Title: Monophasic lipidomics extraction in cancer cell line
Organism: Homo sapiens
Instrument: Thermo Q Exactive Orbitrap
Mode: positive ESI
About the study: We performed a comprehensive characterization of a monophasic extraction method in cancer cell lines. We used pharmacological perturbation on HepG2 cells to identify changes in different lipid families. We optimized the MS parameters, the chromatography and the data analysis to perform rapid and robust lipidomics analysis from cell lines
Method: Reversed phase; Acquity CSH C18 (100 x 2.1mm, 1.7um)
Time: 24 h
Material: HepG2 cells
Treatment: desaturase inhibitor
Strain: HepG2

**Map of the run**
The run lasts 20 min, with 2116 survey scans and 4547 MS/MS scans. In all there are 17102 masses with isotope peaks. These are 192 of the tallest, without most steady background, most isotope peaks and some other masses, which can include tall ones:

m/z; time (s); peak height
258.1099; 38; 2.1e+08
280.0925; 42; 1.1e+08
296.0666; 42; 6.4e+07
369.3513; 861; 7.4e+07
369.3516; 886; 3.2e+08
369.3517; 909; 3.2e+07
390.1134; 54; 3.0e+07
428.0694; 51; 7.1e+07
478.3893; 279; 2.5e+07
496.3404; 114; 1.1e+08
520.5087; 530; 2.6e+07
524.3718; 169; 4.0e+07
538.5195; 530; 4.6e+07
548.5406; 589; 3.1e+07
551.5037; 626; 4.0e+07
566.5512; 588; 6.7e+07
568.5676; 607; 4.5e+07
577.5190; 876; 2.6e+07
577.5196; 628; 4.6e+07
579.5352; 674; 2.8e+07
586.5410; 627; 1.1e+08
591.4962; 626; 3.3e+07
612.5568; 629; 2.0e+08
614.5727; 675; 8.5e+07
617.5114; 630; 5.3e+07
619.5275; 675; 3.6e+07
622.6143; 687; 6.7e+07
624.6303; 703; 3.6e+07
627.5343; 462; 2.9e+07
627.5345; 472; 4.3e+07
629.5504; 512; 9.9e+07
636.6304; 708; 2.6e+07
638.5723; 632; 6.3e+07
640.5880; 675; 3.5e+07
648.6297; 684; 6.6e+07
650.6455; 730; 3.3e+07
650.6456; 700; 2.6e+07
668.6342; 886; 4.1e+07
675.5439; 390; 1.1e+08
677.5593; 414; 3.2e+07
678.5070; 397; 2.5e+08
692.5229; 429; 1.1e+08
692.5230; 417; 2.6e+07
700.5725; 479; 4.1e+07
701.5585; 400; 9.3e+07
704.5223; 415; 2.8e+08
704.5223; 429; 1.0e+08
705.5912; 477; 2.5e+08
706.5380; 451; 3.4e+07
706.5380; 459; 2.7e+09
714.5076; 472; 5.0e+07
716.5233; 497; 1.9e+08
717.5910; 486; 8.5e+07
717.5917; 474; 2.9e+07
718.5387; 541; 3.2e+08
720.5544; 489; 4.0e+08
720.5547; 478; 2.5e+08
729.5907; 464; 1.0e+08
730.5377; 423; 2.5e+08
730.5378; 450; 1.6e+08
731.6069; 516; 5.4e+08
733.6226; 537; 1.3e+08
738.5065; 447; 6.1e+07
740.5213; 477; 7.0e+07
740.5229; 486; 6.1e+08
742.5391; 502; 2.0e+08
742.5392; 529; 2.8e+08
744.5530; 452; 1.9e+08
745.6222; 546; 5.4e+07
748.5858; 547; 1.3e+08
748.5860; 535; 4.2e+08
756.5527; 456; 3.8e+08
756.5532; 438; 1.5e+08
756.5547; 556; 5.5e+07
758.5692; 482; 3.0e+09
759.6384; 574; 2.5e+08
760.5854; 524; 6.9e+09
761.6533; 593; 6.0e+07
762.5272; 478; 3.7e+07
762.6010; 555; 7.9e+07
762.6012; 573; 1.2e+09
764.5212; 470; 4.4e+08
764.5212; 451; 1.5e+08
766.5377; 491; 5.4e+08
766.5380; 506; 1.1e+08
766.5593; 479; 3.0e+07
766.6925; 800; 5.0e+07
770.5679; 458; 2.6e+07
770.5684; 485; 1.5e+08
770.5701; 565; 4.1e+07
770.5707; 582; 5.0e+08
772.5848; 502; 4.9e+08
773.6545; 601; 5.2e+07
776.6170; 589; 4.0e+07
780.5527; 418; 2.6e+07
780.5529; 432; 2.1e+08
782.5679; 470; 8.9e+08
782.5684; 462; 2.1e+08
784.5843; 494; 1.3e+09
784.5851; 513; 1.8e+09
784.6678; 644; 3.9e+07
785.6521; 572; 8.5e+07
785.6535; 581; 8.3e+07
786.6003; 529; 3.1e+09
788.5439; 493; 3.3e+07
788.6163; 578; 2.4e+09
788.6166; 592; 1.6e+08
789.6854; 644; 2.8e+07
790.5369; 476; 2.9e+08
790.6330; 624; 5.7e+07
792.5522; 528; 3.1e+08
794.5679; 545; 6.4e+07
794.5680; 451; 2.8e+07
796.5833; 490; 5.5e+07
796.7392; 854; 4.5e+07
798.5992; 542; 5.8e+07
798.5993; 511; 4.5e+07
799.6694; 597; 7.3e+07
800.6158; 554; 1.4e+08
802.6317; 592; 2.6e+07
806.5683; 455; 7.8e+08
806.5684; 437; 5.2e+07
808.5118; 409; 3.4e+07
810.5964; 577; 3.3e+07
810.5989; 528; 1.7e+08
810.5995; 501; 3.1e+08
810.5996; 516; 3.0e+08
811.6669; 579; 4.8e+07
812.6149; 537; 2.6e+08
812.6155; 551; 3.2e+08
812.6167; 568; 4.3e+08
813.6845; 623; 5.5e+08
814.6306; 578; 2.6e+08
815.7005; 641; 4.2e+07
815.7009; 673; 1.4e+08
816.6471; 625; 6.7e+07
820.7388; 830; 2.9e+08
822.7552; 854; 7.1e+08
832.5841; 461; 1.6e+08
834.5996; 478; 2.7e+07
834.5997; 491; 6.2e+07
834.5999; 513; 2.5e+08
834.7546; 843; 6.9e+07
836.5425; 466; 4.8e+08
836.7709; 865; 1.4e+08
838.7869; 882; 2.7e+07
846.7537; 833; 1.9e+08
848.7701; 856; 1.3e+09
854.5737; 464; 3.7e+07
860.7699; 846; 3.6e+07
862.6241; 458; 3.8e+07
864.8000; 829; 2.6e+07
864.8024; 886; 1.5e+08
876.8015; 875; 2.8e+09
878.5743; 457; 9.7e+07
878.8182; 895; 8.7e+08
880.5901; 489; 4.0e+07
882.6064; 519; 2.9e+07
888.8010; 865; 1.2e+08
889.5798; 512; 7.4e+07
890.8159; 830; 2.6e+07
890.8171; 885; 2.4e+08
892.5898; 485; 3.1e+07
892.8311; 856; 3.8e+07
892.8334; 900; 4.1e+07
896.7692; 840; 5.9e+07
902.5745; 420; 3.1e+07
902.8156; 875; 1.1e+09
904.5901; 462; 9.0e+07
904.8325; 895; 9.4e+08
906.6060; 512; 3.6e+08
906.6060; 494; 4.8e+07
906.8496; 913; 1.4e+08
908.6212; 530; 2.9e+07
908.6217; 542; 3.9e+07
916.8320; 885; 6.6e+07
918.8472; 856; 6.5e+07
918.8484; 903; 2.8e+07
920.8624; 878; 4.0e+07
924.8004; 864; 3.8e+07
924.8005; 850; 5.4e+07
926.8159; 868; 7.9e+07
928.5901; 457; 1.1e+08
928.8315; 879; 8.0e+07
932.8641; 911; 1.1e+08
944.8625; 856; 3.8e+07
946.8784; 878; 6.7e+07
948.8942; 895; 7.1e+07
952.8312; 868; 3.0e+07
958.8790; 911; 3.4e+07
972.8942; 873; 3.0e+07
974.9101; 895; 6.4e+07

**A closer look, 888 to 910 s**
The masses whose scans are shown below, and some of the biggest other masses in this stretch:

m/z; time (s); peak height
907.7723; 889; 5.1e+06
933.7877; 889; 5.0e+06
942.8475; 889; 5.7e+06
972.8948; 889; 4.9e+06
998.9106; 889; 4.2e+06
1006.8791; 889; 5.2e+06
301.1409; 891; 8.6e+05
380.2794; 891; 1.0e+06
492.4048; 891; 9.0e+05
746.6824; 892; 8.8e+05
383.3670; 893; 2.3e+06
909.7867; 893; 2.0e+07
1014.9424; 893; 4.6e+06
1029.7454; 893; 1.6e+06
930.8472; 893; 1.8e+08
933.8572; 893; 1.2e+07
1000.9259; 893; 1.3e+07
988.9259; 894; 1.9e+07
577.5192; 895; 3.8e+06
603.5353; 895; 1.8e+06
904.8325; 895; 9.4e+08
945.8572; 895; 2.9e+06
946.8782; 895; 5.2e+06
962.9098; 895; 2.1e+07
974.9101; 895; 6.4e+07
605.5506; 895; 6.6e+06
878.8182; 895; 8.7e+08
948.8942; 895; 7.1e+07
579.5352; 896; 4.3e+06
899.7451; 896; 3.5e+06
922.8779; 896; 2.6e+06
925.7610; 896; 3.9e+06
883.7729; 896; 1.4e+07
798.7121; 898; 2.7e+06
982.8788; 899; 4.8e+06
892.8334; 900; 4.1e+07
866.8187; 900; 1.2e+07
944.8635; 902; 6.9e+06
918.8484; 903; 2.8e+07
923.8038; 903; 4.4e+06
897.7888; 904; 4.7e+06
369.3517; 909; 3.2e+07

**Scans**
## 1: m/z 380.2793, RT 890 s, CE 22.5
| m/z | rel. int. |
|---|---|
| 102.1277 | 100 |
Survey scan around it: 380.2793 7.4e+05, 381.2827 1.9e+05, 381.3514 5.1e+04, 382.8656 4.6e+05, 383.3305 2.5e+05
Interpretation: Tentative composition C22H38NO4+. A better scan would help confirm this. (p = 0.88)

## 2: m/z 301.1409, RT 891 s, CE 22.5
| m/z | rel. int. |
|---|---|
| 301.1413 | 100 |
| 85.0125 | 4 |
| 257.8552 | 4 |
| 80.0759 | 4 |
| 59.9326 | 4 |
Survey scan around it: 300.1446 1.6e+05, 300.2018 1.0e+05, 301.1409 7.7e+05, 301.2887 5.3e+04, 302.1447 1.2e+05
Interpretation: Composition C16H22NaO4+; not identified further. This ion alone may not settle the call.

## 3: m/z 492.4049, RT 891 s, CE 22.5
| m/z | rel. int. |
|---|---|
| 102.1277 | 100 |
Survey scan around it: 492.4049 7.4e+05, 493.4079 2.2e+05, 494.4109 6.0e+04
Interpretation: Tentative composition C30H54NO4+. (p = 0.83)

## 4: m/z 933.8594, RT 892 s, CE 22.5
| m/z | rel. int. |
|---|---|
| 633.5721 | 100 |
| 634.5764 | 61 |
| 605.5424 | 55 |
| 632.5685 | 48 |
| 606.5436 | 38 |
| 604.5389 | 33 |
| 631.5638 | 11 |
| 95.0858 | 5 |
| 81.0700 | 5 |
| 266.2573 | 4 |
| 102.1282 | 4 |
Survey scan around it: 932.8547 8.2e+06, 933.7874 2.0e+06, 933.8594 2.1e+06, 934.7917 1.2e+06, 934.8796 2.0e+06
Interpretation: Composition C58H113N2O6+; not identified further. This ion alone may not settle the call. (p = 0.96)

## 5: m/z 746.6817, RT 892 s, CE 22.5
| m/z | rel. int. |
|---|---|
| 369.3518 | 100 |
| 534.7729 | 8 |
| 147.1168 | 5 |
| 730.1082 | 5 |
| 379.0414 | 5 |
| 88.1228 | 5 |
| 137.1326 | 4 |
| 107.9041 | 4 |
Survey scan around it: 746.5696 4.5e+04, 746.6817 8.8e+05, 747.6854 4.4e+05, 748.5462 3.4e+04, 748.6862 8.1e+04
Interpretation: Fragments are those of a cholesteryl ester. Mass fits CE 24:4, C51H84O2, as [M+NH4]+.

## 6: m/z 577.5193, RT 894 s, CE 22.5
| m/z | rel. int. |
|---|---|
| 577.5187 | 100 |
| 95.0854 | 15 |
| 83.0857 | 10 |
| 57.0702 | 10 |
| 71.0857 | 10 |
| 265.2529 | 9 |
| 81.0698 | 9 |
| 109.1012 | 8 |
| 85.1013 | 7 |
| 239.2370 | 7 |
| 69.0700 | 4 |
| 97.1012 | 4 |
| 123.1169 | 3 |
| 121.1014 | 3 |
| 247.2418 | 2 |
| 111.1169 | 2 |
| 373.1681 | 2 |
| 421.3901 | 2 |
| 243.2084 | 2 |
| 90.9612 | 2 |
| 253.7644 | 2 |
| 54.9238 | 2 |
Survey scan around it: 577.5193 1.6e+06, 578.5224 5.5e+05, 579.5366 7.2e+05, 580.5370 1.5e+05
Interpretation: Composition C37H69O4+; not identified further. (p = 1.00) Class: Glycerolipids.

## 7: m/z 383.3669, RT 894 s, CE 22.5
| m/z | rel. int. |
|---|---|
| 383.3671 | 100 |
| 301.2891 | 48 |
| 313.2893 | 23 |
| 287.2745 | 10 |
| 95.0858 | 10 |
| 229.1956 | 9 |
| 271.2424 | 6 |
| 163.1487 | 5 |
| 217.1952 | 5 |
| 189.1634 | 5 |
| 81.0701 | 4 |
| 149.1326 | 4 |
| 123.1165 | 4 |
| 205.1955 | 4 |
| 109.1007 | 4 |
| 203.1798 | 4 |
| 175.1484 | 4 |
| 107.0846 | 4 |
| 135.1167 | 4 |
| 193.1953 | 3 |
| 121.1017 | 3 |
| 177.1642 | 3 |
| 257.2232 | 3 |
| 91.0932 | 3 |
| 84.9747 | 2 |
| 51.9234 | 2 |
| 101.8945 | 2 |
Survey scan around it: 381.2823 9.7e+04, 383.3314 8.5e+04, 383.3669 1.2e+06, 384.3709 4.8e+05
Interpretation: Composition C28H47+; not identified further. (p = 0.95)

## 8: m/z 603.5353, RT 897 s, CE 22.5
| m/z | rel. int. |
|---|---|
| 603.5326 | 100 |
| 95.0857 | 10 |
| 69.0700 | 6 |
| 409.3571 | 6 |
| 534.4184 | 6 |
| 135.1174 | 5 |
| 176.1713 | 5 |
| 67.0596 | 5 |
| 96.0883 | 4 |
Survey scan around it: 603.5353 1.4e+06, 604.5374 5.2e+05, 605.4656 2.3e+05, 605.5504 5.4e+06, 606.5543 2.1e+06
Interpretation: Tentative composition C39H71O4+.

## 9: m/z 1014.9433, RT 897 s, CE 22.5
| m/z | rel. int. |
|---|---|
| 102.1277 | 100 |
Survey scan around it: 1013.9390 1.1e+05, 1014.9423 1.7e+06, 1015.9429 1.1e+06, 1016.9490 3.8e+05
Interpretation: Tentative composition C65H124NO6+. (p = 0.72)

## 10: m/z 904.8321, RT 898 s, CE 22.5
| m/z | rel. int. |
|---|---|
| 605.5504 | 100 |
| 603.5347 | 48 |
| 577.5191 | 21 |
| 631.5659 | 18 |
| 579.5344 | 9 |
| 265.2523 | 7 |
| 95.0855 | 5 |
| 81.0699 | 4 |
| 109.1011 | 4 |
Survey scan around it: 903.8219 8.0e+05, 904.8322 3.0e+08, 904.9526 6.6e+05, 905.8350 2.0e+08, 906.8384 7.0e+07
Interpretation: Lipid: TG 54:2 (C57H106O6, [M+NH4]+). Only the total of carbons and double bonds is known.

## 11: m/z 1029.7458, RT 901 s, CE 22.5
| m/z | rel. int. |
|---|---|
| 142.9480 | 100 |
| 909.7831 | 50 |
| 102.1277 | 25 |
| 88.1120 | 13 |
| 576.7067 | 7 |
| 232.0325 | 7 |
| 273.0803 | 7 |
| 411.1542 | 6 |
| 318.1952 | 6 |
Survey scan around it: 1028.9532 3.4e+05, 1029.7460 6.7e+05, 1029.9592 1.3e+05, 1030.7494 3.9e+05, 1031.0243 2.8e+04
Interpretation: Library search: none. No formula scored well. Fragments with one fitting formula: 102.1277 C6H16N+, 88.1120 C5H14N+.

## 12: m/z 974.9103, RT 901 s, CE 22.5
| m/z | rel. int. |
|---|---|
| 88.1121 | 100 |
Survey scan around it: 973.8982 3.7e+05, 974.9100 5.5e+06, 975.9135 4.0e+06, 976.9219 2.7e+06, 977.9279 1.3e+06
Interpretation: Tentative composition C62H120NO6+. (p = 0.68) Class: Glycerolipids.

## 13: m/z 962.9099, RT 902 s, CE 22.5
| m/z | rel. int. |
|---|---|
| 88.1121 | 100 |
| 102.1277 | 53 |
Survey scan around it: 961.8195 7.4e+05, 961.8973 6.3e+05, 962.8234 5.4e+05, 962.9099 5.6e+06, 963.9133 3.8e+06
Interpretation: Tentative composition C61H120NO6+. (p = 0.65)

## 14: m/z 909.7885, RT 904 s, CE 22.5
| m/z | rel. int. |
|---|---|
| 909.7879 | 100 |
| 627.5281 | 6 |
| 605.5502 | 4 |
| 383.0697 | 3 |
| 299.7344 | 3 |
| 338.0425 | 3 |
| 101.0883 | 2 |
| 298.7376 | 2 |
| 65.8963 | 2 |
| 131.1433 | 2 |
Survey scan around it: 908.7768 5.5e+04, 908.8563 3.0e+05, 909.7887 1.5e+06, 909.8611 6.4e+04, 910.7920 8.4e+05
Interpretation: Composition C57H106NaO6+; not identified further. A better scan would help confirm this.

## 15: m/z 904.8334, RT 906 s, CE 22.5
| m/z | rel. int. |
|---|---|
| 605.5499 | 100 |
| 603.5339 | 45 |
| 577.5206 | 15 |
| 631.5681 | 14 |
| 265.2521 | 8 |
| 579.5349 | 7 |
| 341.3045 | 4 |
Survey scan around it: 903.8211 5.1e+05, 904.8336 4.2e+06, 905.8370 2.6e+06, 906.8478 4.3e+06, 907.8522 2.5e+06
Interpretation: Lipid: TG 54:2 (C57H106O6, [M+NH4]+).

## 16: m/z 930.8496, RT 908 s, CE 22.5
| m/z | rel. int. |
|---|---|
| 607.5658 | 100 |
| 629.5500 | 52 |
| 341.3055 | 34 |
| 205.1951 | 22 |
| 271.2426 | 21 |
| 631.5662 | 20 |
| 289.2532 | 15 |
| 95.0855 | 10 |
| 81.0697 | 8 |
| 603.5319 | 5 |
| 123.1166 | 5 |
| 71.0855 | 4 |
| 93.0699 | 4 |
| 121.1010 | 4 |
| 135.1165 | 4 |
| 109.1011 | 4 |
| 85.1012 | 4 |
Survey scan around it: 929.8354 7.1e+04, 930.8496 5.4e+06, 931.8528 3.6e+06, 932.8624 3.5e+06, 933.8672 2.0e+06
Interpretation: Lipid: TG 56:3 (C59H108O6, [M+NH4]+).

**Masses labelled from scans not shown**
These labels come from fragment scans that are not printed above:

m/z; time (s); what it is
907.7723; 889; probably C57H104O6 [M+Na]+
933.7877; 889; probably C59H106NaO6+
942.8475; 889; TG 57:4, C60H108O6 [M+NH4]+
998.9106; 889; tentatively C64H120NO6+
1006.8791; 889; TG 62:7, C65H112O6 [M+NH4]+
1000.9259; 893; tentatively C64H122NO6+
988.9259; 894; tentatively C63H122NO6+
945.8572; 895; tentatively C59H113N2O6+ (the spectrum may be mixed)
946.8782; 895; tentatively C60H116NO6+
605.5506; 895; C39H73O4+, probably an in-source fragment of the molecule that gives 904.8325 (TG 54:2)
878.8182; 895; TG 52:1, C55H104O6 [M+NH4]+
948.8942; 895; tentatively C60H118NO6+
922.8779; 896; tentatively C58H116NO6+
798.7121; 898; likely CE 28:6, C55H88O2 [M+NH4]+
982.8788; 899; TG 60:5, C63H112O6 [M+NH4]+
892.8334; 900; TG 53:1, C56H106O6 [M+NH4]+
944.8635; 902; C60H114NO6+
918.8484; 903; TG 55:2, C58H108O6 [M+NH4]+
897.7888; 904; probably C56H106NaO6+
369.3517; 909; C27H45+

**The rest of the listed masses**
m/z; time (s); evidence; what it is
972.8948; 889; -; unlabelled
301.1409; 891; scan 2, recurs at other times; probably C16H22NaO4+ (perhaps background, or a peak's tail)
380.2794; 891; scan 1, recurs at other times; tentatively C22H38NO4+ (perhaps background, or a peak's tail)
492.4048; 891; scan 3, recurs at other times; tentatively C30H54NO4+ (perhaps background, or a peak's tail)
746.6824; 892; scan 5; CE 24:4, C51H84O2 [M+NH4]+
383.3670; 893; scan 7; C28H47+
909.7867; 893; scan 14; probably C57H106NaO6+
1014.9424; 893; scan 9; tentatively C65H124NO6+
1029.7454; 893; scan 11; unlabelled
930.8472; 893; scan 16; TG 56:3, C59H108O6 [M+NH4]+
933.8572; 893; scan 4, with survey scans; probably an isotope peak of 930.8472, and not the ion that its scan alone suggests
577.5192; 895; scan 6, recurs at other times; C37H69O4+ (perhaps background, or a peak's tail)
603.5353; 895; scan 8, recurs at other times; tentatively C39H71O4+ (perhaps background, or a peak's tail)
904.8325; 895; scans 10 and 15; TG 54:2, C57H106O6 [M+NH4]+
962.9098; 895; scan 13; tentatively C61H120NO6+
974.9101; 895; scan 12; tentatively C62H120NO6+
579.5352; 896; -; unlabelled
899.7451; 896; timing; probably [M+K]+ of the molecule that gives 878.8182 (TG 52:1)
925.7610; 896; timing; probably [M+K]+ of the molecule that gives 904.8325 (TG 54:2)
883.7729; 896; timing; probably [M+Na]+ of the molecule that gives 878.8182 (TG 52:1)
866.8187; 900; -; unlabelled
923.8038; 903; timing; probably [M+Na]+ of the molecule that gives 918.8484 (TG 55:2)

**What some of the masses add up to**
- At 895 s, 3 masses probably come from one molecule, TG 54:2 (C57H106O6): 904.8325 [M+NH4]+, 925.7610 [M+K]+ and 605.5506 fragment.
- At 895 s, 3 masses probably come from one molecule, TG 52:1 (C55H104O6): 878.8182 [M+NH4]+, 883.7729 [M+Na]+ and 899.7451 [M+K]+.
- At 903 s, 2 masses probably come from one molecule, TG 55:2 (C58H108O6): 918.8484 [M+NH4]+ and 923.8038 [M+Na]+.